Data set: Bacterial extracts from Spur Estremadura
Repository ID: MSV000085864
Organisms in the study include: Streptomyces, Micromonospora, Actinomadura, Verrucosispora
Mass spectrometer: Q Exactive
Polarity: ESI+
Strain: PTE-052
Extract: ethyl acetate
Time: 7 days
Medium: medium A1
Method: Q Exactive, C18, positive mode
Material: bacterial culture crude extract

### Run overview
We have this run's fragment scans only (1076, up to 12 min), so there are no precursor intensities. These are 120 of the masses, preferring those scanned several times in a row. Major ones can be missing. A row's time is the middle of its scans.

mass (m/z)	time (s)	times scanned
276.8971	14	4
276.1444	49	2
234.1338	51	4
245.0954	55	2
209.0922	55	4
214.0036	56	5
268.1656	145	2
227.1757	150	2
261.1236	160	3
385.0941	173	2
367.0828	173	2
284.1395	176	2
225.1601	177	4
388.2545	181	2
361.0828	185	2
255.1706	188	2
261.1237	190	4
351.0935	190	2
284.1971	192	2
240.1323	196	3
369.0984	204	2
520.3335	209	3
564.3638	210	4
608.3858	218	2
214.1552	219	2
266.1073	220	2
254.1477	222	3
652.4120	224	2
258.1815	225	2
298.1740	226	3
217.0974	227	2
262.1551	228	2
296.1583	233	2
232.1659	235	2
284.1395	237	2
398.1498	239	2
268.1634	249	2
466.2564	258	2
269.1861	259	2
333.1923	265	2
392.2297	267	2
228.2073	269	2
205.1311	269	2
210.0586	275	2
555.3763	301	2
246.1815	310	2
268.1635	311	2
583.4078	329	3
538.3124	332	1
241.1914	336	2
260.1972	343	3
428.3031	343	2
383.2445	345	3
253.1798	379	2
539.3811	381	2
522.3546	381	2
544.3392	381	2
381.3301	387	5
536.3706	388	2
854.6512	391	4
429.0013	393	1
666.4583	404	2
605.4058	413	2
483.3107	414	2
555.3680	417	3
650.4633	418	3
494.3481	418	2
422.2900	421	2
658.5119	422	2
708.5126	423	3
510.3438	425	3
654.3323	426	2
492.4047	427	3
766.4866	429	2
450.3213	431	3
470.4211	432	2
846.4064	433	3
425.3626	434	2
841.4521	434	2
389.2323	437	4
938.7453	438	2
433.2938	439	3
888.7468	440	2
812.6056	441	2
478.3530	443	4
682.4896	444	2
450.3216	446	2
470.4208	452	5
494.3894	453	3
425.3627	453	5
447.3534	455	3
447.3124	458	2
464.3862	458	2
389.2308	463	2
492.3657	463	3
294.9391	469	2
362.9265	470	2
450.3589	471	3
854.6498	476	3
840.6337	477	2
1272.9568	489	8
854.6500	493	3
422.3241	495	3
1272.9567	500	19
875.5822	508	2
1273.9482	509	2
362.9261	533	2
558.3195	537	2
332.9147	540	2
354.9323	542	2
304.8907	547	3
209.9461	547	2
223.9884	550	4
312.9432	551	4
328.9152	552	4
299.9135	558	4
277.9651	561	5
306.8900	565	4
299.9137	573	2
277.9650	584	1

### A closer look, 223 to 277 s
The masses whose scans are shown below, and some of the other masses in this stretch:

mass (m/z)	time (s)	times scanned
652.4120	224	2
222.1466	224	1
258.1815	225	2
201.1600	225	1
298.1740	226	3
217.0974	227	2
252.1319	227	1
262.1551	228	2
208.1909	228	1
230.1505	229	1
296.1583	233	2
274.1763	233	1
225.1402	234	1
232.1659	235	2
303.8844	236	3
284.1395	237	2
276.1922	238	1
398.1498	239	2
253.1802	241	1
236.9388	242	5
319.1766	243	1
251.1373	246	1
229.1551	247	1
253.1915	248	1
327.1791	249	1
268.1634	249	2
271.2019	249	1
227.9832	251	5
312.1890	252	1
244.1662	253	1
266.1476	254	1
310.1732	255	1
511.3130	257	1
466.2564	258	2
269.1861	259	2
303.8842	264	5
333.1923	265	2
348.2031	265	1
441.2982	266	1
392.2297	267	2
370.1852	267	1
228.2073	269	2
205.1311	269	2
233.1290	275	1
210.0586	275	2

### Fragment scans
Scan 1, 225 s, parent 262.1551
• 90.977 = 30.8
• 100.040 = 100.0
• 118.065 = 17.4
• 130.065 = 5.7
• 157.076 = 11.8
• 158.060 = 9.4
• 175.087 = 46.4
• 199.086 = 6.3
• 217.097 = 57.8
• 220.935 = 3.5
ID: Tentative composition C14H20N3O2+. This ion alone may not settle the call.
Peak formulas, by exact mass:
- 100.040 = C4H6NO2+
- 118.065 = C8H8N+
- 130.065 = C9H8N+
- 157.076 = C10H9N2+
- 158.060 = C10H8NO+
- 175.087 = C10H11N2O+
- 199.086 = C12H11N2O+
- 217.097 = C12H13N2O2+

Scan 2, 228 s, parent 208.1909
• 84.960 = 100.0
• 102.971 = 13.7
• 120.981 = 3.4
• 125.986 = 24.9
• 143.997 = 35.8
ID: Tentative composition C10H26NO3+. This spectrum alone may not be enough to confirm it. Much of the strong signal is not assigned to this ion.

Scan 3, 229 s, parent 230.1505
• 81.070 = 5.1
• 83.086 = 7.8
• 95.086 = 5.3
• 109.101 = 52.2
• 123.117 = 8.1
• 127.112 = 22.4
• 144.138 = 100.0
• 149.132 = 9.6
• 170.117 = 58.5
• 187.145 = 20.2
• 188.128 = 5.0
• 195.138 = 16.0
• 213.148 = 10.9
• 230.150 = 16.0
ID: Losses from the precursor: HNCO to 187.145. Formula candidates: C10H20N3O3+, score 0.83. Top candidate: [M+H]+ of C10H19N3O3. Assuming C10H20N3O3+: assigned ions: 188.128 C9H18NO3+, 187.145 C9H19N2O2+, 170.117 C9H16NO2+, 144.138 C8H18NO+, 127.112 C8H15O+, 123.117 C9H15+, 109.101 C8H13+, 95.086 C7H11+, 83.086 C6H11+, 81.070 C6H9+. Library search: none.

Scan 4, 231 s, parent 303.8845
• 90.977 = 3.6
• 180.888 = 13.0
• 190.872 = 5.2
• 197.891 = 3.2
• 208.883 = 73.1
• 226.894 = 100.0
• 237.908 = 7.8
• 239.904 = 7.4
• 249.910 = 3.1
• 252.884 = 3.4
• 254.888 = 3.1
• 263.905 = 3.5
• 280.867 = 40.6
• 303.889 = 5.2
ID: Reads as inorganic or metal-containing ion.

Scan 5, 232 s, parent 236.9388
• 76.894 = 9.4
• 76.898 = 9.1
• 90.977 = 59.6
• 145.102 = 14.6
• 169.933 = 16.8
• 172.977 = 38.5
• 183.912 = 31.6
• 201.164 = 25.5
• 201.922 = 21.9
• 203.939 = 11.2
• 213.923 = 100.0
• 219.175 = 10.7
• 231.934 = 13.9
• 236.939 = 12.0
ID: Reads as inorganic or metal-containing ion.

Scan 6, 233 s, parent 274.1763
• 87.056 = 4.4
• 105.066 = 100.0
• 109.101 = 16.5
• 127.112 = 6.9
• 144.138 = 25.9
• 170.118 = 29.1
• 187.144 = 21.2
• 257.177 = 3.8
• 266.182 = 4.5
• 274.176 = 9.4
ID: C12H24N3O4+; most likely C12H23N3O4 as [M+H]+. No structure assigned. This ion alone may not settle the call.
Peak formulas, by exact mass:
- 87.056 = C3H7N2O+
- 105.066 = C3H9N2O2+
- 109.101 = C8H13+
- 127.112 = C8H15O+
- 144.138 = C8H18NO+
- 170.118 = C9H16NO2+
- 187.144 = C9H19N2O2+
- 274.176 = C12H24N3O4+ precursor

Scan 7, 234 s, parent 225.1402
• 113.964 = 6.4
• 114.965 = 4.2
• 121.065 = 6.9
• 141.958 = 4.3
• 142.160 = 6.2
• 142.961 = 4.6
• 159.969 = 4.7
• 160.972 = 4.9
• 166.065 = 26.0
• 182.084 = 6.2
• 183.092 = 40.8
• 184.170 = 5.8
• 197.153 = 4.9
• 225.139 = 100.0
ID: Formula: undetermined. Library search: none.

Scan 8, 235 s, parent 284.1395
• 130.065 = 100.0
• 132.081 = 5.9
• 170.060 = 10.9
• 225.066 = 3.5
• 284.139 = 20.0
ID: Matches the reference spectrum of cyclo(L-Trp-L-Pro). Formula C16H17N3O2, ion [M+H]+, structure C1CC2C(=O)NC(Cc3c[nH]c4ccccc34)C(=O)N2C1.
Peak formulas, by exact mass:
- 130.065 = C9H8N+ indolylmethyl (quinolinium)
- 132.081 = C9H10N+ (*Cc1c[nH]c2ccccc12)
- 170.060 = C11H8NO+
- 284.139 = C16H18N3O2+ precursor

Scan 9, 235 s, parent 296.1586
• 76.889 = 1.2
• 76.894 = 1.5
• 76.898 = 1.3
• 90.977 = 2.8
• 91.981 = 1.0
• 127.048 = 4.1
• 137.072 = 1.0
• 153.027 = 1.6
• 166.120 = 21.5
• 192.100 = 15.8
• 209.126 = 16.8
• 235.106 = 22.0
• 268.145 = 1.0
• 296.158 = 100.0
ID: Appears at about the same time as scan 6, and the two masses fit one molecule, C12H23N3O4, as [M+H]+ there and [M+Na]+ here. That would make the ion C12H23N3NaO4+.
Peak formulas, by exact mass:
- 127.048 = C3H8N2NaO2+
- 137.072 = C7H9N2O+
- 153.027 = C4H6N2NaO3+
- 166.120 = C8H17NNaO+
- 192.100 = C9H15NNaO2+
- 209.126 = C9H18N2NaO2+
- 235.106 = C10H16N2NaO3+
- 296.158 = C12H23N3NaO4+ precursor

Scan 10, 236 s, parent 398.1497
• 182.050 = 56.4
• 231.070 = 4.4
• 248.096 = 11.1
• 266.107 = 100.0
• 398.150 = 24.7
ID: [M+H]+ of C16H23N5O5S, probably 2-Methylthioribosyl-trans-zeatin, CSc1nc(NCC=C(C)CO)c2ncn(C3OC(CO)C(O)C3O)c2n1.
Possible structures for C16H23N5O5S [M+H]+ (probability):
- 2-Methylthioribosyl-trans-zeatin, CSc1nc(NCC=C(C)CO)c2ncn(C3OC(CO)C(O)C3O)c2n1, p=0.71
- none of these, p=0.29
Peak formulas, by exact mass:
- 182.050 = C6H8N5S+
- 231.070 = C11H11N4S+
- 266.107 = C11H16N5OS+ (*n1cnc2c(NCC=C(C)CO)nc(SC)nc21)
- 398.150 = C16H24N5O5S+ precursor

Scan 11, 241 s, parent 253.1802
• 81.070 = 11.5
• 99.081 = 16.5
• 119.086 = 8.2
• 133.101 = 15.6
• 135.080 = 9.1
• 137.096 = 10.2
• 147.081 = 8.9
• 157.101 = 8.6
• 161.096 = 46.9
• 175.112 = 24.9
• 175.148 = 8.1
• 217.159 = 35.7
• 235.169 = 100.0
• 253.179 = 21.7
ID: Composition C15H25O3+; not identified further.
Peak formulas, by exact mass:
- 81.070 = C6H9+
- 99.081 = C6H11O+
- 119.086 = C9H11+
- 133.101 = C10H13+
- 135.080 = C9H11O+
- 137.096 = C9H13O+
- 157.101 = C12H13+
- 175.112 = C12H15O+
- 175.148 = C13H19+
- 217.159 = C15H21O+
- 235.169 = C15H23O2+
- 253.179 = C15H25O3+ precursor

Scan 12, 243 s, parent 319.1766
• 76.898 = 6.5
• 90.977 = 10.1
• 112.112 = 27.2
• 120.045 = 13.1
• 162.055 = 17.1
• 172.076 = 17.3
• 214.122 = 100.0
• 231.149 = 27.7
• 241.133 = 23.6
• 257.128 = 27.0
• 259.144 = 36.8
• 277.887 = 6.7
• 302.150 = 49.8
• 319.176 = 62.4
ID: Composition C16H23N4O3+; not identified further.
Peak formulas, by exact mass:
- 112.112 = C7H14N+
- 120.045 = C7H6NO+
- 162.055 = C9H8NO2+
- 172.076 = C11H10NO+
- 214.122 = C14H16NO+
- 231.149 = C14H19N2O+
- 241.133 = C15H17N2O+
- 257.128 = C15H17N2O2+
- 259.144 = C15H19N2O2+
- 302.150 = C16H20N3O3+
- 319.176 = C16H23N4O3+ precursor

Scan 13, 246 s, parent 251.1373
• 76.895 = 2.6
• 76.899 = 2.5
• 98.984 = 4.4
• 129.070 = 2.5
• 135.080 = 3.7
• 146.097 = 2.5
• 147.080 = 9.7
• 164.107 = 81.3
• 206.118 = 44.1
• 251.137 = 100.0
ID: Tentative composition C11H20N2NaO3+. This ion alone may not settle the call.
Peak formulas, by exact mass:
- 135.080 = C9H11O+
- 147.080 = C10H11O+
- 164.107 = C10H14NO+
- 251.137 = C11H20N2NaO3+ precursor

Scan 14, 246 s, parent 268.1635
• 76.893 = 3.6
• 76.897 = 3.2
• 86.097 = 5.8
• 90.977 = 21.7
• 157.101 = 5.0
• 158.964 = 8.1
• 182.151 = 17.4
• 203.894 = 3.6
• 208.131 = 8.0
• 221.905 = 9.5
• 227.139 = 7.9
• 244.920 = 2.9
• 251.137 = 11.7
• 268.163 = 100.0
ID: Losses from the precursor: NH3 to 251.137. Low-mass fragments fit 86.097 C5H12N+. Formula: undetermined. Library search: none.

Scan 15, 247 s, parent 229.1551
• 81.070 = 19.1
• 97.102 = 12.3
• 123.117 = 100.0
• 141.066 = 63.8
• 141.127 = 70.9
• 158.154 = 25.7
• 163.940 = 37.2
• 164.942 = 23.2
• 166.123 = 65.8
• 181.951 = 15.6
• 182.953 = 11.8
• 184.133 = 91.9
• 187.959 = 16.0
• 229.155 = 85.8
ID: Tentative composition C11H21N2O3+.
Peak formulas, by exact mass:
- 81.070 = C6H9+
- 97.102 = C7H13+
- 123.117 = C9H15+
- 141.066 = C6H9N2O2+
- 141.127 = C9H17O+
- 158.154 = C9H20NO+
- 166.123 = C10H16NO+
- 184.133 = C10H18NO2+
- 229.155 = C11H21N2O3+ precursor

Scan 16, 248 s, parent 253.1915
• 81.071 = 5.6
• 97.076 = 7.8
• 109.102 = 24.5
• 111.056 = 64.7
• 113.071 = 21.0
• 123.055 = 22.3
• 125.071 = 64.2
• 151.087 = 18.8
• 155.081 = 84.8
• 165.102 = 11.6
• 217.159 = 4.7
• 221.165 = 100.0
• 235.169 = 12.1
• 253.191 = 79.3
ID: Tentative composition C14H25N2O2+. A better scan would help confirm this.
Peak formulas, by exact mass:
- 81.071 = C6H9+
- 97.076 = C5H9N2+
- 109.102 = C8H13+
- 111.056 = C5H7N2O+
- 113.071 = C5H9N2O+
- 123.055 = C6H7N2O+
- 125.071 = C6H9N2O+
- 151.087 = C8H11N2O+
- 155.081 = C7H11N2O2+
- 165.102 = C9H13N2O+
- 221.165 = C13H21N2O+
- 253.191 = C14H25N2O2+ precursor

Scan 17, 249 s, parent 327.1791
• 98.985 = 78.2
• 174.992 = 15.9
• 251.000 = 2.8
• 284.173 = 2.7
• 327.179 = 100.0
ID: Tentative composition C16H24N4NaO2+. This ion alone may not settle the call.

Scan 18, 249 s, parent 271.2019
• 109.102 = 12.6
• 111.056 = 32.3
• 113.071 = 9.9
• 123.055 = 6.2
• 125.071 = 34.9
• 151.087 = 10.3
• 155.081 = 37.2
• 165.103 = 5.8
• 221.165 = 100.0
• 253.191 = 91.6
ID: Tentative composition C14H27N2O3+. This ion alone may not settle the call.
Peak formulas, by exact mass:
- 109.102 = C8H13+
- 111.056 = C5H7N2O+
- 113.071 = C5H9N2O+
- 123.055 = C6H7N2O+
- 125.071 = C6H9N2O+
- 155.081 = C7H11N2O2+
- 221.165 = C13H21N2O+
- 253.191 = C14H25N2O2+

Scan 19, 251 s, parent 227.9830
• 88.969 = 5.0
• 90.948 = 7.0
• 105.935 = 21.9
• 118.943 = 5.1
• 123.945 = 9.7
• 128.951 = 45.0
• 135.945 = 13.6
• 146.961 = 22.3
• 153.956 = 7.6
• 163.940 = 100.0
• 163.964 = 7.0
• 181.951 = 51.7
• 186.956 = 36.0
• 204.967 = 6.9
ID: Reads as inorganic or metal-containing ion.

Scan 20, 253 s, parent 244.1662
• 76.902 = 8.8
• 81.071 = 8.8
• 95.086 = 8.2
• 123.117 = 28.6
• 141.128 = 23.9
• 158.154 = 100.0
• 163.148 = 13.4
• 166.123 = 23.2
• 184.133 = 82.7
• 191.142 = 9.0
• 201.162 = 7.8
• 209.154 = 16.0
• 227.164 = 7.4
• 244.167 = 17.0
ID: Formula candidates: C11H22N3O3+, score 0.78. Top candidate: [M+H]+ of C11H21N3O3. Assuming C11H22N3O3+: fragment formulas: 184.133 C10H18NO2+, 166.123 C10H16NO+, 158.154 C9H20NO+, 141.128 C9H17O+, 123.117 C9H15+, 95.086 C7H11+, 81.071 C6H9+. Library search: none.

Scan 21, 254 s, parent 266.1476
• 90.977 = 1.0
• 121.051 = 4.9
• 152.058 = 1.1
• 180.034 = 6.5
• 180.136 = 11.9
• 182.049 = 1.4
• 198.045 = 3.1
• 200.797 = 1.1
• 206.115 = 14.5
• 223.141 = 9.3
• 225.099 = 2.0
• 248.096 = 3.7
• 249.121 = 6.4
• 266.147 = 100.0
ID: Tentative composition C11H21N3NaO3+.
Peak formulas, by exact mass:
- 180.136 = C9H19NNaO+
- 206.115 = C10H17NNaO2+
- 223.141 = C10H20N2NaO2+
- 249.121 = C11H18N2NaO3+
- 266.147 = C11H21N3NaO3+ precursor

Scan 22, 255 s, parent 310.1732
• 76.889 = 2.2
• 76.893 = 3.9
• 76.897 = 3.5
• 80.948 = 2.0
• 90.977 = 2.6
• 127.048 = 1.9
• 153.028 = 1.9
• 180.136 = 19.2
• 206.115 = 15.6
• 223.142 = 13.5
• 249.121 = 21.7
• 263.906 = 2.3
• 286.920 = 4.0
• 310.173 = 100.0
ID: C13H25N3NaO4+; most likely C13H25N3O4 as [M+Na]+. No structure assigned.
Peak formulas, by exact mass:
- 127.048 = C3H8N2NaO2+
- 153.028 = C4H6N2NaO3+
- 180.136 = C9H19NNaO+
- 206.115 = C10H17NNaO2+
- 223.142 = C10H20N2NaO2+
- 249.121 = C11H18N2NaO3+
- 310.173 = C13H25N3NaO4+ precursor

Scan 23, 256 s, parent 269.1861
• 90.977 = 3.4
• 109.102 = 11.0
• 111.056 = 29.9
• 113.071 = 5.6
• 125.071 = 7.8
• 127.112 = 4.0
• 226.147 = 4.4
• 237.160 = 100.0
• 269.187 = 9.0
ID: Tentative composition C14H25N2O3+.
Peak formulas, by exact mass:
- 109.102 = C8H13+
- 111.056 = C5H7N2O+
- 113.071 = C5H9N2O+
- 125.071 = C6H9N2O+
- 237.160 = C13H21N2O2+
- 269.187 = C14H25N2O3+ precursor

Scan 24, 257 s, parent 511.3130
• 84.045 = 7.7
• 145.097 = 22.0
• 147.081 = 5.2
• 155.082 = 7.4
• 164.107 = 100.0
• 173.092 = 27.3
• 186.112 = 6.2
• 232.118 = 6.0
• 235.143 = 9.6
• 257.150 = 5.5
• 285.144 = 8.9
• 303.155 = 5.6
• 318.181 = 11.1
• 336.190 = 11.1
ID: Low-mass fragments fit 173.092 C7H13N2O3+, 155.082 C7H11N2O2+, 145.097 C6H13N2O2+, 84.045 C4H6NO+. Formula candidates: C25H43N4O7+, score 0.12. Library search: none.

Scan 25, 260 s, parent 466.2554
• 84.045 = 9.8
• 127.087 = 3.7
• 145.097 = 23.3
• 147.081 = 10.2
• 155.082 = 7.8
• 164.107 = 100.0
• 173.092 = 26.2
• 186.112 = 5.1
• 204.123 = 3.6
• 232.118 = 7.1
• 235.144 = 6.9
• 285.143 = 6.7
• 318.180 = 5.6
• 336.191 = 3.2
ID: C23H36N3O7+; most likely C23H35N3O7 as [M+H]+. No structure assigned.
Peak formulas, by exact mass:
- 84.045 = C4H6NO+
- 145.097 = C6H13N2O2+
- 147.081 = C10H11O+
- 155.082 = C7H11N2O2+
- 164.107 = C10H14NO+
- 173.092 = C7H13N2O3+
- 186.112 = C9H16NO3+
- 232.118 = C10H18NO5+
- 235.144 = C13H19N2O2+
- 285.143 = C13H21N2O5+
- 318.180 = C17H24N3O3+

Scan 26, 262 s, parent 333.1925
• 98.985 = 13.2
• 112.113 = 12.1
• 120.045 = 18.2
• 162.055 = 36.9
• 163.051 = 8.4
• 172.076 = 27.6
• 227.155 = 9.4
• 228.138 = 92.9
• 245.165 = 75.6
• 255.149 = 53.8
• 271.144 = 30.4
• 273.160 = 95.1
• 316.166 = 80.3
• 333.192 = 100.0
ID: Tentative composition C17H25N4O3+.
Peak formulas, by exact mass:
- 112.113 = C7H14N+
- 120.045 = C7H6NO+
- 162.055 = C9H8NO2+
- 163.051 = C8H7N2O2+
- 172.076 = C11H10NO+
- 227.155 = C15H19N2+
- 228.138 = C15H18NO+
- 245.165 = C15H21N2O+
- 255.149 = C16H19N2O+
- 271.144 = C16H19N2O2+
- 273.160 = C16H21N2O2+
- 316.166 = C17H22N3O3+
- 333.192 = C17H25N4O3+ precursor

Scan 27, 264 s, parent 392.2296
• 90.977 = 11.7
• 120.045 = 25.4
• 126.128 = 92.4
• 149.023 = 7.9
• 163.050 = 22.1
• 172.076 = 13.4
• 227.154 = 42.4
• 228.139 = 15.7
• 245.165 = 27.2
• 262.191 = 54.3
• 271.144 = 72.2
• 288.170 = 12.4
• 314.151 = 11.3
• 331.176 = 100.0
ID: Low-mass fragments fit 126.128 C8H16N+. Formula: undetermined. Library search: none.

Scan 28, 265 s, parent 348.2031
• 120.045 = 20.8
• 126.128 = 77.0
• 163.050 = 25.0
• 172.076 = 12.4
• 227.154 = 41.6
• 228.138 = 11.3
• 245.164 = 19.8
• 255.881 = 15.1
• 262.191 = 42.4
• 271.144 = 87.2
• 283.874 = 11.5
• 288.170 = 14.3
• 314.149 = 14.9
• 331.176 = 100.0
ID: Tentative composition C17H26N5O3+.
Peak formulas, by exact mass:
- 120.045 = C7H6NO+
- 126.128 = C8H16N+
- 163.050 = C8H7N2O2+
- 172.076 = C11H10NO+
- 227.154 = C15H19N2+
- 228.138 = C15H18NO+
- 245.164 = C15H21N2O+
- 262.191 = C15H24N3O+
- 271.144 = C16H19N2O2+
- 288.170 = C16H22N3O2+
- 331.176 = C17H23N4O3+

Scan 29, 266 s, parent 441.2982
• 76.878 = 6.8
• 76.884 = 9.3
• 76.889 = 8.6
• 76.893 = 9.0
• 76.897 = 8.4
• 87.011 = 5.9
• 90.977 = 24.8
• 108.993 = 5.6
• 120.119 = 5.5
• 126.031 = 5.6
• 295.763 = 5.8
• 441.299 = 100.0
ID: Composition C26H42NaO4+; not identified further. This ion alone may not settle the call.

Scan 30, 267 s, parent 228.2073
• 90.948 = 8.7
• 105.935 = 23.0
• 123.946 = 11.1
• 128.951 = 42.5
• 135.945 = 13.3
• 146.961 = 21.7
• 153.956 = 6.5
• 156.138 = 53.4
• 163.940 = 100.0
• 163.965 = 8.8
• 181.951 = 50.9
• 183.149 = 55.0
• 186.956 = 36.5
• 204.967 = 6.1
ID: Reads as inorganic or metal-containing ion.

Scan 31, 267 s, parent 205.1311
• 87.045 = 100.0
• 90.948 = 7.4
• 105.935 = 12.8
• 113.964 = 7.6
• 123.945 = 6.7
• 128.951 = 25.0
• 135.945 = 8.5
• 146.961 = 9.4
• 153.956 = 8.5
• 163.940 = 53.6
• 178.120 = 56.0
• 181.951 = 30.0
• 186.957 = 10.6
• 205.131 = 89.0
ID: Reads as inorganic or metal-containing ion. A better scan would help confirm this.

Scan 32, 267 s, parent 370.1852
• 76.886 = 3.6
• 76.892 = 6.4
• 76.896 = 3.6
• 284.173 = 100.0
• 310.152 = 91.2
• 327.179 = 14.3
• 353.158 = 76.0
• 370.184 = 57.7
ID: Tentative composition C17H25N5NaO3+.
Peak formulas, by exact mass:
- 310.152 = C16H21N3NaO2+
- 327.179 = C16H24N4NaO2+
- 353.158 = C17H22N4NaO3+
- 370.184 = C17H25N5NaO3+ precursor

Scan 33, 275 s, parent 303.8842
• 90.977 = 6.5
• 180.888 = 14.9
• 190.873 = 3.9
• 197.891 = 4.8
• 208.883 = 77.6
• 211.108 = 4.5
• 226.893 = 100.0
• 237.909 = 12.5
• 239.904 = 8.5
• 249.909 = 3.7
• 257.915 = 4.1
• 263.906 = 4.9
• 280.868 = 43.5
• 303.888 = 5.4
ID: Reads as inorganic or metal-containing ion.

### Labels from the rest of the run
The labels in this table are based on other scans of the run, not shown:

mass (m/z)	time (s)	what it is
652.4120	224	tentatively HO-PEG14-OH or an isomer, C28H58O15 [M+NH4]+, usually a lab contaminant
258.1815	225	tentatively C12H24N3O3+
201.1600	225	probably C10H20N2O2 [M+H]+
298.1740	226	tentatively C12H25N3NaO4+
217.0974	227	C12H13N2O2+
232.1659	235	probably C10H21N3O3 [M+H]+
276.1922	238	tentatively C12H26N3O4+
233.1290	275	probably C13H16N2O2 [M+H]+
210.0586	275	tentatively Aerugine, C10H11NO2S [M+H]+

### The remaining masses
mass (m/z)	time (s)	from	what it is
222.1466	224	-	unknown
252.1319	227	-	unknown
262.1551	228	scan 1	tentatively C14H20N3O2+
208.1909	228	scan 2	tentatively C10H26NO3+ (the spectrum may be mixed)
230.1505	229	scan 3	unknown
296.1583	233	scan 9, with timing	probably [M+Na]+ of the molecule that gives 274.1763 (C12H23N3O4)
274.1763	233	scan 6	probably C12H23N3O4 [M+H]+
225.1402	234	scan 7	unknown
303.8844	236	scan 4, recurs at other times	probably an inorganic or metal-containing ion (perhaps background, or a peak's tail)
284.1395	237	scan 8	putatively cyclo(L-Trp-L-Pro), C16H17N3O2 [M+H]+
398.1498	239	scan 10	likely 2-Methylthioribosyl-trans-zeatin, C16H23N5O5S [M+H]+
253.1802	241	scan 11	C15H25O3+
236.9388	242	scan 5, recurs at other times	probably an inorganic or metal-containing ion (perhaps background, or a peak's tail)
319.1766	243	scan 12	C16H23N4O3+
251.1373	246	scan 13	tentatively C11H20N2NaO3+
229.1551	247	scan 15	tentatively C11H21N2O3+
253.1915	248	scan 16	tentatively C14H25N2O2+
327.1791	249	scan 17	tentatively C16H24N4NaO2+
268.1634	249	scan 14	unknown
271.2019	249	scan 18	tentatively C14H27N2O3+
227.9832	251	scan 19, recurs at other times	probably an inorganic or metal-containing ion (perhaps background, or a peak's tail)
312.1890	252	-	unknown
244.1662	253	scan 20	unknown
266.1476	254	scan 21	tentatively C11H21N3NaO3+
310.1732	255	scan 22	probably C13H25N3O4 [M+Na]+
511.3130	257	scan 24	unknown
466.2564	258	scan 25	probably C23H35N3O7 [M+H]+
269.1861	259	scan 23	tentatively C14H25N2O3+
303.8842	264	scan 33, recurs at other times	probably an inorganic or metal-containing ion (perhaps background, or a peak's tail)
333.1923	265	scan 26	tentatively C17H25N4O3+
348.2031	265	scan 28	tentatively C17H26N5O3+
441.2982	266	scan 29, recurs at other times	probably C26H42NaO4+ (perhaps background, or a peak's tail)
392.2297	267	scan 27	unknown
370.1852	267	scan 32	tentatively C17H25N5NaO3+
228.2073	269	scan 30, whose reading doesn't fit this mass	unknown
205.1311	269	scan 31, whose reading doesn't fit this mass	unknown

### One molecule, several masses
- At 233 s, 2 masses probably come from one molecule, C12H23N3O4: 274.1763 [M+H]+ and 296.1583 [M+Na]+.